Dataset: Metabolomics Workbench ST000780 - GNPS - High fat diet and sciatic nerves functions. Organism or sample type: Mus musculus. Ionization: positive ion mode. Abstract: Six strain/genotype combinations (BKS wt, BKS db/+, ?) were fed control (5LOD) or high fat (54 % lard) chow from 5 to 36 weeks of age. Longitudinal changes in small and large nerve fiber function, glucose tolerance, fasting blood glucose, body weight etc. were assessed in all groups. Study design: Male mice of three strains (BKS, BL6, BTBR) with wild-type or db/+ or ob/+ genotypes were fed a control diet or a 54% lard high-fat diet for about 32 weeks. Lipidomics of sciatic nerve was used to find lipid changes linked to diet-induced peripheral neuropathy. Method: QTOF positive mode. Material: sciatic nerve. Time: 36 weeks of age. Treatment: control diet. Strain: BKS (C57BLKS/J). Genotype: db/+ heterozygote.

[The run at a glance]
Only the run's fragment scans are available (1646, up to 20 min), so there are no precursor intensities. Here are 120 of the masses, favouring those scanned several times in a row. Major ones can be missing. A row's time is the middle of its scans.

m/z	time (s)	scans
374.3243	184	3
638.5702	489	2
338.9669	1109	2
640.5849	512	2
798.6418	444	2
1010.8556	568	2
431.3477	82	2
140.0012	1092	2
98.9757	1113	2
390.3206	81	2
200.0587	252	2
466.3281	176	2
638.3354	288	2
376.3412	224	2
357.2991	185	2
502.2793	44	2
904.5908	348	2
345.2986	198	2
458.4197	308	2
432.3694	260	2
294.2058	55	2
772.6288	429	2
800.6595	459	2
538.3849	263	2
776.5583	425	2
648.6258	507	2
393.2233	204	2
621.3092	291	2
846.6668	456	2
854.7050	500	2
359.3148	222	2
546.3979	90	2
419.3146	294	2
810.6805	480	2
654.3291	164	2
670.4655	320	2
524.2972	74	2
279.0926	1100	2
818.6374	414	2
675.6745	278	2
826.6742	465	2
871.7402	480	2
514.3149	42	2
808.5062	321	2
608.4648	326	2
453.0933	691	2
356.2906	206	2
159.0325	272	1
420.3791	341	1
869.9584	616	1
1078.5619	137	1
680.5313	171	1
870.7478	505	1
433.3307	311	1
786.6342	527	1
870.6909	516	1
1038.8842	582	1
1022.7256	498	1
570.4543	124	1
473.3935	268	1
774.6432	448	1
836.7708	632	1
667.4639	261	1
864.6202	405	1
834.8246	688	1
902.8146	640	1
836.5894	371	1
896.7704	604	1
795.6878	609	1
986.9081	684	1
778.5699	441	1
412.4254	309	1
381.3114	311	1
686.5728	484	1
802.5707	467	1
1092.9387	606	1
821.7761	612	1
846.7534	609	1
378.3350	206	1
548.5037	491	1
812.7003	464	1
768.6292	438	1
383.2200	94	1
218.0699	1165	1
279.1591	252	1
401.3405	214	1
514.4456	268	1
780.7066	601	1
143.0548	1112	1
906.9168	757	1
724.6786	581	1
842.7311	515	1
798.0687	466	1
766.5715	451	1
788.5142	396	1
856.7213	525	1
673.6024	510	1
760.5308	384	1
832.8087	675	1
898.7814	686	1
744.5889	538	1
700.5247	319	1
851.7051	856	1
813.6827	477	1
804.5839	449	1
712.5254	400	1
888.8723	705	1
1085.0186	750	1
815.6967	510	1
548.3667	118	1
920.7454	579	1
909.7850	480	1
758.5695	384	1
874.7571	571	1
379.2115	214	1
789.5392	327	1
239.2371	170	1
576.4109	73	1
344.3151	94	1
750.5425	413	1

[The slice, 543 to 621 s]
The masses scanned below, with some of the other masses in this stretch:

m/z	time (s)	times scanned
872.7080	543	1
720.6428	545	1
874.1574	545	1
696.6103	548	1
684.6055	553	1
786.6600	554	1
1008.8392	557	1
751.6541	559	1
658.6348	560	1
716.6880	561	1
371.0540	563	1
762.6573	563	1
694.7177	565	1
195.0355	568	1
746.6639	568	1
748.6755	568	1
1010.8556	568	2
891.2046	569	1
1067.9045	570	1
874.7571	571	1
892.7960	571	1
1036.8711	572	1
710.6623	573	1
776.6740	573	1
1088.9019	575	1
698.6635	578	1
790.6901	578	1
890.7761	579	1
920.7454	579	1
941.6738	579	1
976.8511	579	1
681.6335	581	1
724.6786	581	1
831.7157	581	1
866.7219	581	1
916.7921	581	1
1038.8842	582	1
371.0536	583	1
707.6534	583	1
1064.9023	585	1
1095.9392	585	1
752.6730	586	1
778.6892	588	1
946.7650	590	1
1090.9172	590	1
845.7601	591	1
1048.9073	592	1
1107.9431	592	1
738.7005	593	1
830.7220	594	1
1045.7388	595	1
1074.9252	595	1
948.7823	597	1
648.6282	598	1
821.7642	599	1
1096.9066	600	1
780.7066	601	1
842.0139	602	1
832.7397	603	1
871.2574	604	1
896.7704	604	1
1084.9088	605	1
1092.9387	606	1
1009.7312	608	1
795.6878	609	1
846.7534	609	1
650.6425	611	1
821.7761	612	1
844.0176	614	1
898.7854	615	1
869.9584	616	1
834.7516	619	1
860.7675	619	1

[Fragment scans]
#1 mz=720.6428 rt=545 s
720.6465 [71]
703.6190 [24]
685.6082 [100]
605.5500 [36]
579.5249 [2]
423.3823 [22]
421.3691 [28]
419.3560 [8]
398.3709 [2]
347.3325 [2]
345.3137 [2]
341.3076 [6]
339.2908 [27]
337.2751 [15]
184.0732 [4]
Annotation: Precursor loses NH3 to 703.6190, H2O + NH3 to 685.6082. Assigned product ions: 605.5500 C39H73O4+, 423.3823 C27H51O3+, 421.3691 C27H49O3+, 339.2908 C21H39O3+, 337.2751 C21H37O3+. The ion is C45H86NO5+. Class: Glycerolipids.

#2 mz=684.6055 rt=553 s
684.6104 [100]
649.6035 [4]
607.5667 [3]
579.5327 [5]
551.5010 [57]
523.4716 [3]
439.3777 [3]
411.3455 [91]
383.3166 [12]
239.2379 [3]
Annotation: Candidate ion formulas, none certain: C41H83NO4P+ 0.14.

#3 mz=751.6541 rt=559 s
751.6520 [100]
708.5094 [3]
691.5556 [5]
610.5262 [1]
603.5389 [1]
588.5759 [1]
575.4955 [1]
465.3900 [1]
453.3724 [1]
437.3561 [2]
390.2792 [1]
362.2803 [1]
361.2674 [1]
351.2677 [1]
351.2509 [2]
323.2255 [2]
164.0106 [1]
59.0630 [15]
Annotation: Tentative composition C45H87N2O6+. Another ion of the same compound would help confirm this.

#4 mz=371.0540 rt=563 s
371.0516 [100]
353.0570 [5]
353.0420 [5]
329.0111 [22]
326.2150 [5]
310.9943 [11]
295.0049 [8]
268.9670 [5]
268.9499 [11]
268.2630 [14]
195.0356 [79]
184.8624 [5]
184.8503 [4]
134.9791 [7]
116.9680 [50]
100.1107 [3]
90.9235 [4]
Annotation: Likely metal adduct ion.

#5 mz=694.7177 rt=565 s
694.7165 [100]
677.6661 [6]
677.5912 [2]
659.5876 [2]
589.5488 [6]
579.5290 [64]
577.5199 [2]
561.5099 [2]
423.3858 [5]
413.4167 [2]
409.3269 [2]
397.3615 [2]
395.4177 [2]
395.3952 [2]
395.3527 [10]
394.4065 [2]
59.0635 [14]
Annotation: Likely inorganic or metal-containing ion.

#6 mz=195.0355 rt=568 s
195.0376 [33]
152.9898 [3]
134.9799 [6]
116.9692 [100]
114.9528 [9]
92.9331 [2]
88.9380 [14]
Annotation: Likely inorganic or metal-containing ion.

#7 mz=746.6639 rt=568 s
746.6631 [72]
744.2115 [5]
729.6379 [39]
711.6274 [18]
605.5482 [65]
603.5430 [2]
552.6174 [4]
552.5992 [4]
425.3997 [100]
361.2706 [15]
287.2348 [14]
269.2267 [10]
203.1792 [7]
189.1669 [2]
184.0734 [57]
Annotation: Precursor loses NH3 to 729.6379, H2O + NH3 to 711.6274.

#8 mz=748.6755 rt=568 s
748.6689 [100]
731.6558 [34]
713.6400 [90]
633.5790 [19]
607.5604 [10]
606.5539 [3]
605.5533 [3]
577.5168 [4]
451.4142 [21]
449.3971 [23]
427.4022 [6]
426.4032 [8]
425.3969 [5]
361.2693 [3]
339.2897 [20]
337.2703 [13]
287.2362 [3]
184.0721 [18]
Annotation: Fragments: 731.6558 C47H87O5+, 633.5790 C41H77O4+, 577.5168 C37H69O4+, 451.4142 C29H55O3+, 449.3971 C29H53O3+, 339.2897 C21H39O3+. diacylglycerol; DG 44:3; C47H86O5; [M+NH4]+.

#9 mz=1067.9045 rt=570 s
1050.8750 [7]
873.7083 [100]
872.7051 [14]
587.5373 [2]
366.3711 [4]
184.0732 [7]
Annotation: Tentative composition C63H124N2O8P+.

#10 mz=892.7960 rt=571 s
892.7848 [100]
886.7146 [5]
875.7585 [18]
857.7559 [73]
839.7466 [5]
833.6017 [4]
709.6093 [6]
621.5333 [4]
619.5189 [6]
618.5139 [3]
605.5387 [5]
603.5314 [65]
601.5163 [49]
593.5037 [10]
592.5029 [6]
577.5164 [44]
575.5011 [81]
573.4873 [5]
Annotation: Assigned ions: 857.7559 C55H101O6+, 575.5011 C37H67O4+. Ion C55H106NO7+, likely [M+NH4]+ of C55H102O7; structure open.

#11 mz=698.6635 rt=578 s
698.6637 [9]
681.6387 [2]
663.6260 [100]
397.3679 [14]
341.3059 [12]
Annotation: Fragments: 663.6260 C43H83O4+, 397.3679 C25H49O3+, 341.3059 C21H41O3+. Tentative composition C43H88NO5+.

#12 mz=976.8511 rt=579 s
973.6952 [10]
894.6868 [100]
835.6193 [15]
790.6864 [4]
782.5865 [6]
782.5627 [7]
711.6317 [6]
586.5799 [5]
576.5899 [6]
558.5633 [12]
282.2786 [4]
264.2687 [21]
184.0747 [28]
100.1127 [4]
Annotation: Tentative composition C60H114NO8+. Another ion of the same compound would help confirm this.

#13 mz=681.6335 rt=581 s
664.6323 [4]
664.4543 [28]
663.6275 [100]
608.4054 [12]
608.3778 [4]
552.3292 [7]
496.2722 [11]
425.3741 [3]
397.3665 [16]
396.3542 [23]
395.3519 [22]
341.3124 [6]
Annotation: Precursor loses H2O to 663.6275. Fragments: 663.6275 C43H83O4+, 397.3665 C25H49O3+, 395.3519 C25H47O3+. Tentative composition C43H85O5+.

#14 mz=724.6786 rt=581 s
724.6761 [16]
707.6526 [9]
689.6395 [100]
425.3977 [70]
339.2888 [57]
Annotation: Peaks explained: 707.6526 C45H87O5+, 425.3977 C27H53O3+, 339.2888 C21H39O3+. [M+NH4]+ of DG 18:1_24:0, C45H86O5 (rule-based lipid annotation).

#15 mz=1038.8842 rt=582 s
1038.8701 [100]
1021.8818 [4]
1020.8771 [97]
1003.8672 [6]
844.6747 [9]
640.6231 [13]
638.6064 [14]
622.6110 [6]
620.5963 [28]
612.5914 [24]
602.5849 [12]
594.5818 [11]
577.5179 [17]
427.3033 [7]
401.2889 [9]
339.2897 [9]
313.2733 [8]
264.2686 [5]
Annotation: Precursor loses H2O to 1020.8771. Fragment formulas: 1020.8771 C62H118NO9+, 620.5963 C40H78NO3+, 612.5914 C38H78NO4+. Ion C62H120NO10+, likely [M+H]+ of C62H119NO10; structure open. Class: Sphingolipids.
Possible structures for C62H119NO10 [M+H]+ (probability): CCCCCCCCCCCCCC=CC(O)C(COC1OC(CO)C(O)C(O)C1OC(=O)CCCCCCCCCCCCCCC)NC(=O)C(O)CCCCCCCCCCCCCCCCCCCC (8%); CCCCCCCCCCCC=CC(O)C(COC1OC(CO)C(O)C(O)C1OC(=O)CCCCCCCCCCCCCCC)NC(=O)C(O)CCCCCCCCCCCCCCCCCCCCCC (5%); other (87%)

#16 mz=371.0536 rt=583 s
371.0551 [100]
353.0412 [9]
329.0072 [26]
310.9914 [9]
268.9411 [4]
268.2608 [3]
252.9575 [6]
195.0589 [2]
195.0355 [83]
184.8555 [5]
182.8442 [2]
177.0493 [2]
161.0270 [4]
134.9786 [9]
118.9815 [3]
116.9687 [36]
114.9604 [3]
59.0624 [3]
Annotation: Likely metal adduct ion.

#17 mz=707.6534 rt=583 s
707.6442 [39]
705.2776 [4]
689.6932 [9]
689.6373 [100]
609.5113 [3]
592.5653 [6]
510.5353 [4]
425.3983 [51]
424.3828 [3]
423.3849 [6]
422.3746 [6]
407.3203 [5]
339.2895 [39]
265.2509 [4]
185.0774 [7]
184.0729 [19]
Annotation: Appears at about the same time as scan 14, and together they fit one molecule, C45H86O5, as [M+NH4]+ there and [M+H]+ here. That would make the ion C45H87O5+.

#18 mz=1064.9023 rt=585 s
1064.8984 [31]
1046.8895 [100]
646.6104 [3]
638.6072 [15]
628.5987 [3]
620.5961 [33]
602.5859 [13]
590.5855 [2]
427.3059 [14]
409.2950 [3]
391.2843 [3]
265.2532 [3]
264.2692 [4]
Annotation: Fragment formulas: 638.6072 C40H80NO4+, 620.5961 C40H78NO3+, 427.3059 C24H43O6+. Ion C64H122NO10+, likely [M+H]+ of C64H121NO10; structure open.

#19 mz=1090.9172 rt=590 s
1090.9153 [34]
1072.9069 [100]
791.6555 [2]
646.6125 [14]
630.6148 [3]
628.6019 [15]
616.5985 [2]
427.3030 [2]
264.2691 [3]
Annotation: Precursor loses H2O to 1072.9069. Assigned product ions: 1072.9069 C66H122NO9+, 646.6125 C42H80NO3+, 628.6019 C42H78NO2+. Tentatively CCCCCCC=CCCCCCCCCCC(=O)OC1C(OCC(NC(=O)C(O)CCCCCCCCCCCCCCC=CCCCCCCCC)C(O)C=CCCCCCCCCCCC)OC(CO)C(O)C1O or a related isomer (C66H123NO10, [M+H]+). Class: Sphingolipids.

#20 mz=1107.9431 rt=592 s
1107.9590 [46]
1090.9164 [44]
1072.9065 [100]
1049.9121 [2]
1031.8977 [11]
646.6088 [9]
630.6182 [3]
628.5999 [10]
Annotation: Appears at about the same time as scan 19, and together they fit one molecule, C66H123NO10, as [M+H]+ there and [M+NH4]+ here. That would make the ion C66H127N2O10+.

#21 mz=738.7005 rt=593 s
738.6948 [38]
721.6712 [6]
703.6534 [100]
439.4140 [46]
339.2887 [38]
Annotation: Fragments: 721.6712 C46H89O5+, 439.4140 C28H55O3+, 339.2887 C21H39O3+. The ion is C46H92NO5+.

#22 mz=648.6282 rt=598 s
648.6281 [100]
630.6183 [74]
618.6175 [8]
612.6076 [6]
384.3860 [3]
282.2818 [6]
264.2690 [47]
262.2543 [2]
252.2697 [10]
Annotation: Fragment formulas: 630.6183 C42H80NO2+, 618.6175 C41H80NO2+, 264.2690 C18H34N+, 252.2697 C17H34N+. Cer 18:1;O2/24:1, C42H81NO3, [M+H]+; ceramide by its class-specific fragments. Double-bond positions are not determined.

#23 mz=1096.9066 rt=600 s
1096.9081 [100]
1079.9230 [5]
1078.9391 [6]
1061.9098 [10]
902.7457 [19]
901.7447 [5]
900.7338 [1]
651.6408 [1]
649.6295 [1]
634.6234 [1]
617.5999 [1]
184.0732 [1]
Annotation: Ion C66H123NNaO9+, likely [M+Na]+ of C66H123NO9; structure open. Another ion of the same compound would help confirm this.

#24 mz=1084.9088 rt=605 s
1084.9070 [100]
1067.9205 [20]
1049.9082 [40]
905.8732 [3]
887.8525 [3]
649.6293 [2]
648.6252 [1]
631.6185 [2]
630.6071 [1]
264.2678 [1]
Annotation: The ion is C65H123NNaO9+. Another ion of the same compound would help confirm this.

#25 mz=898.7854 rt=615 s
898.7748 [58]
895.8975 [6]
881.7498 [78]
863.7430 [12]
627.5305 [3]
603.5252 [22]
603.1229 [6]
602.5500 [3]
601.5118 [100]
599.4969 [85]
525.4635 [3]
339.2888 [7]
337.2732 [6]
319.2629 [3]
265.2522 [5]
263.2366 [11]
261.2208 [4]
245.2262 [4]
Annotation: The ion is C57H104NO6+. This scan alone may not settle the call.

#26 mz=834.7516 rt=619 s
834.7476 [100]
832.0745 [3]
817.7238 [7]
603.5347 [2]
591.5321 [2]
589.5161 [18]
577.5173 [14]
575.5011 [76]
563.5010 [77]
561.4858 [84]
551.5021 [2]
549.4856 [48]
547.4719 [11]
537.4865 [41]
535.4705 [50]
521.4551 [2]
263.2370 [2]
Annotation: Fragment formulas: 575.5011 C37H67O4+, 563.5010 C36H67O4+, 561.4858 C36H65O4+, 549.4856 C35H65O4+, 537.4865 C34H65O4+, 535.4705 C34H63O4+. triacylglycerol; TG 49:2; C52H96O6; [M+NH4]+.

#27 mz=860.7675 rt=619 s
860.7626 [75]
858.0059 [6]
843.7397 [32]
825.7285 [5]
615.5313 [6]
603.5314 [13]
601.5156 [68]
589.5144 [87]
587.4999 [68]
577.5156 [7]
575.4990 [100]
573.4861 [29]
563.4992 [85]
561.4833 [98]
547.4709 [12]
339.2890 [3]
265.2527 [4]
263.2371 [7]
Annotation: Peaks explained: 573.4861 C37H65O4+, 547.4709 C35H63O4+, 263.2371 C18H31O+. Lipid: TG 51:3 (C54H98O6, [M+NH4]+).

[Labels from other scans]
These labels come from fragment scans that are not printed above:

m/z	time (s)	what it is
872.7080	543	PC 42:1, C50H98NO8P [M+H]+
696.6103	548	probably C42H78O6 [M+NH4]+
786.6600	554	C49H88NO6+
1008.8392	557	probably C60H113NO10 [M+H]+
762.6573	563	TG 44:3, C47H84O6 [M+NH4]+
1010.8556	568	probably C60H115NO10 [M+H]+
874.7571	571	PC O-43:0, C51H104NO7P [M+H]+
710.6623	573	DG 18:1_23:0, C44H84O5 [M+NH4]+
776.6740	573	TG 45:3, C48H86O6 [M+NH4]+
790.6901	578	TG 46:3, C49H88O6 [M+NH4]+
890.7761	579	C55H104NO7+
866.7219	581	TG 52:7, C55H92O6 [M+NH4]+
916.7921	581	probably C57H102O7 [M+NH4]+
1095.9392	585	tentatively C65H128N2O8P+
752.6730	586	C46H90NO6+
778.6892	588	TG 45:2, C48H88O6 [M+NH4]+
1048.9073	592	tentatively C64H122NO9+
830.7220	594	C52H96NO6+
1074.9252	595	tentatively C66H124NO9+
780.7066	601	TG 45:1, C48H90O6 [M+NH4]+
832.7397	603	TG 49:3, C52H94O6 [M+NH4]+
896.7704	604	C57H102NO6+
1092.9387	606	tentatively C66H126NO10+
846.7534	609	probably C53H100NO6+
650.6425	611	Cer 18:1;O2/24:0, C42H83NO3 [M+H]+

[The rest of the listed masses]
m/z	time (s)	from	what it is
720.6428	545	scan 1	C45H86NO5+
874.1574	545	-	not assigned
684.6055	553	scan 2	not assigned
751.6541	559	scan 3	tentatively C45H87N2O6+
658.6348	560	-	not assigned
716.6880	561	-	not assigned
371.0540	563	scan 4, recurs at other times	probably a metal adduct ion (perhaps background, or a peak's tail)
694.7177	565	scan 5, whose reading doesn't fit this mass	not assigned
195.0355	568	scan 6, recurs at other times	probably an inorganic or metal-containing ion (perhaps background, or a peak's tail)
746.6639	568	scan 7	not assigned
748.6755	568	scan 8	DG 44:3, C47H86O5 [M+NH4]+
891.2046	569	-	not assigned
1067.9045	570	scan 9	tentatively C63H124N2O8P+
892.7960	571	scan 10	probably C55H102O7 [M+NH4]+
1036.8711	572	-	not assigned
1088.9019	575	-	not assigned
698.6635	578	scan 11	tentatively C43H88NO5+
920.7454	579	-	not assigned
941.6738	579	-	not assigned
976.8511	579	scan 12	tentatively C60H114NO8+
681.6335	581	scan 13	tentatively C43H85O5+
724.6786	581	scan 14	DG 18:1_24:0, C45H86O5 [M+NH4]+
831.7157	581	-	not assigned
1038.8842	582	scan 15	probably C62H119NO10 [M+H]+
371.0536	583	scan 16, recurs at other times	probably a metal adduct ion (perhaps background, or a peak's tail)
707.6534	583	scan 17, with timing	probably [M+H]+ of the molecule that gives 724.6786 (DG 18:1_24:0)
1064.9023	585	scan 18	probably C64H121NO10 [M+H]+
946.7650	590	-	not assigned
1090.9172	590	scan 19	tentatively CCCCCCC=CCCCCCCCCCC(=O)OC1C(OCC(NC(=O)C(O)CCCCCCCCCCCCCCC=CCCCCCCCC)C(O)C=CCCCCCCCCCCC)OC(CO)C(O)C1O or an isomer, C66H123NO10 [M+H]+
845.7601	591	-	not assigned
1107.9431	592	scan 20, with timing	probably [M+NH4]+ of the molecule that gives 1090.9172 (C66H123NO10)
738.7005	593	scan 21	probably C46H92NO5+
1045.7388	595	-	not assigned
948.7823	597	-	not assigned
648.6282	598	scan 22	Cer 18:1;O2/24:1, C42H81NO3 [M+H]+
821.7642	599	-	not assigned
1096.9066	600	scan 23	probably C66H123NO9 [M+Na]+
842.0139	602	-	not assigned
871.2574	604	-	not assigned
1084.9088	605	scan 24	probably C65H123NNaO9+
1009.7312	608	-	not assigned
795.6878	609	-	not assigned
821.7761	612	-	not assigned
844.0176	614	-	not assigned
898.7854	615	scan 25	probably C57H104NO6+
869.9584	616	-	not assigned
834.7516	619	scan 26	TG 49:2, C52H96O6 [M+NH4]+
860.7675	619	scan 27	TG 51:3, C54H98O6 [M+NH4]+

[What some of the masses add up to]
- At 581 s, 2 masses probably come from one molecule, DG 18:1_24:0 (C45H86O5): 724.6786 [M+NH4]+ and 707.6534 [M+H]+.
- At 590 s, 2 masses probably come from one molecule, tentatively CCCCCCC=CCCCCCCCCCC(=O)OC1C(OCC(NC(=O)C(O)CCCCCCCCCCCCCCC=CCCCCCCCC)C(O)C=CCCCCCCCCCCC)OC(CO)C(O)C1O or an isomer (C66H123NO10): 1090.9172 [M+H]+ and 1107.9431 [M+NH4]+.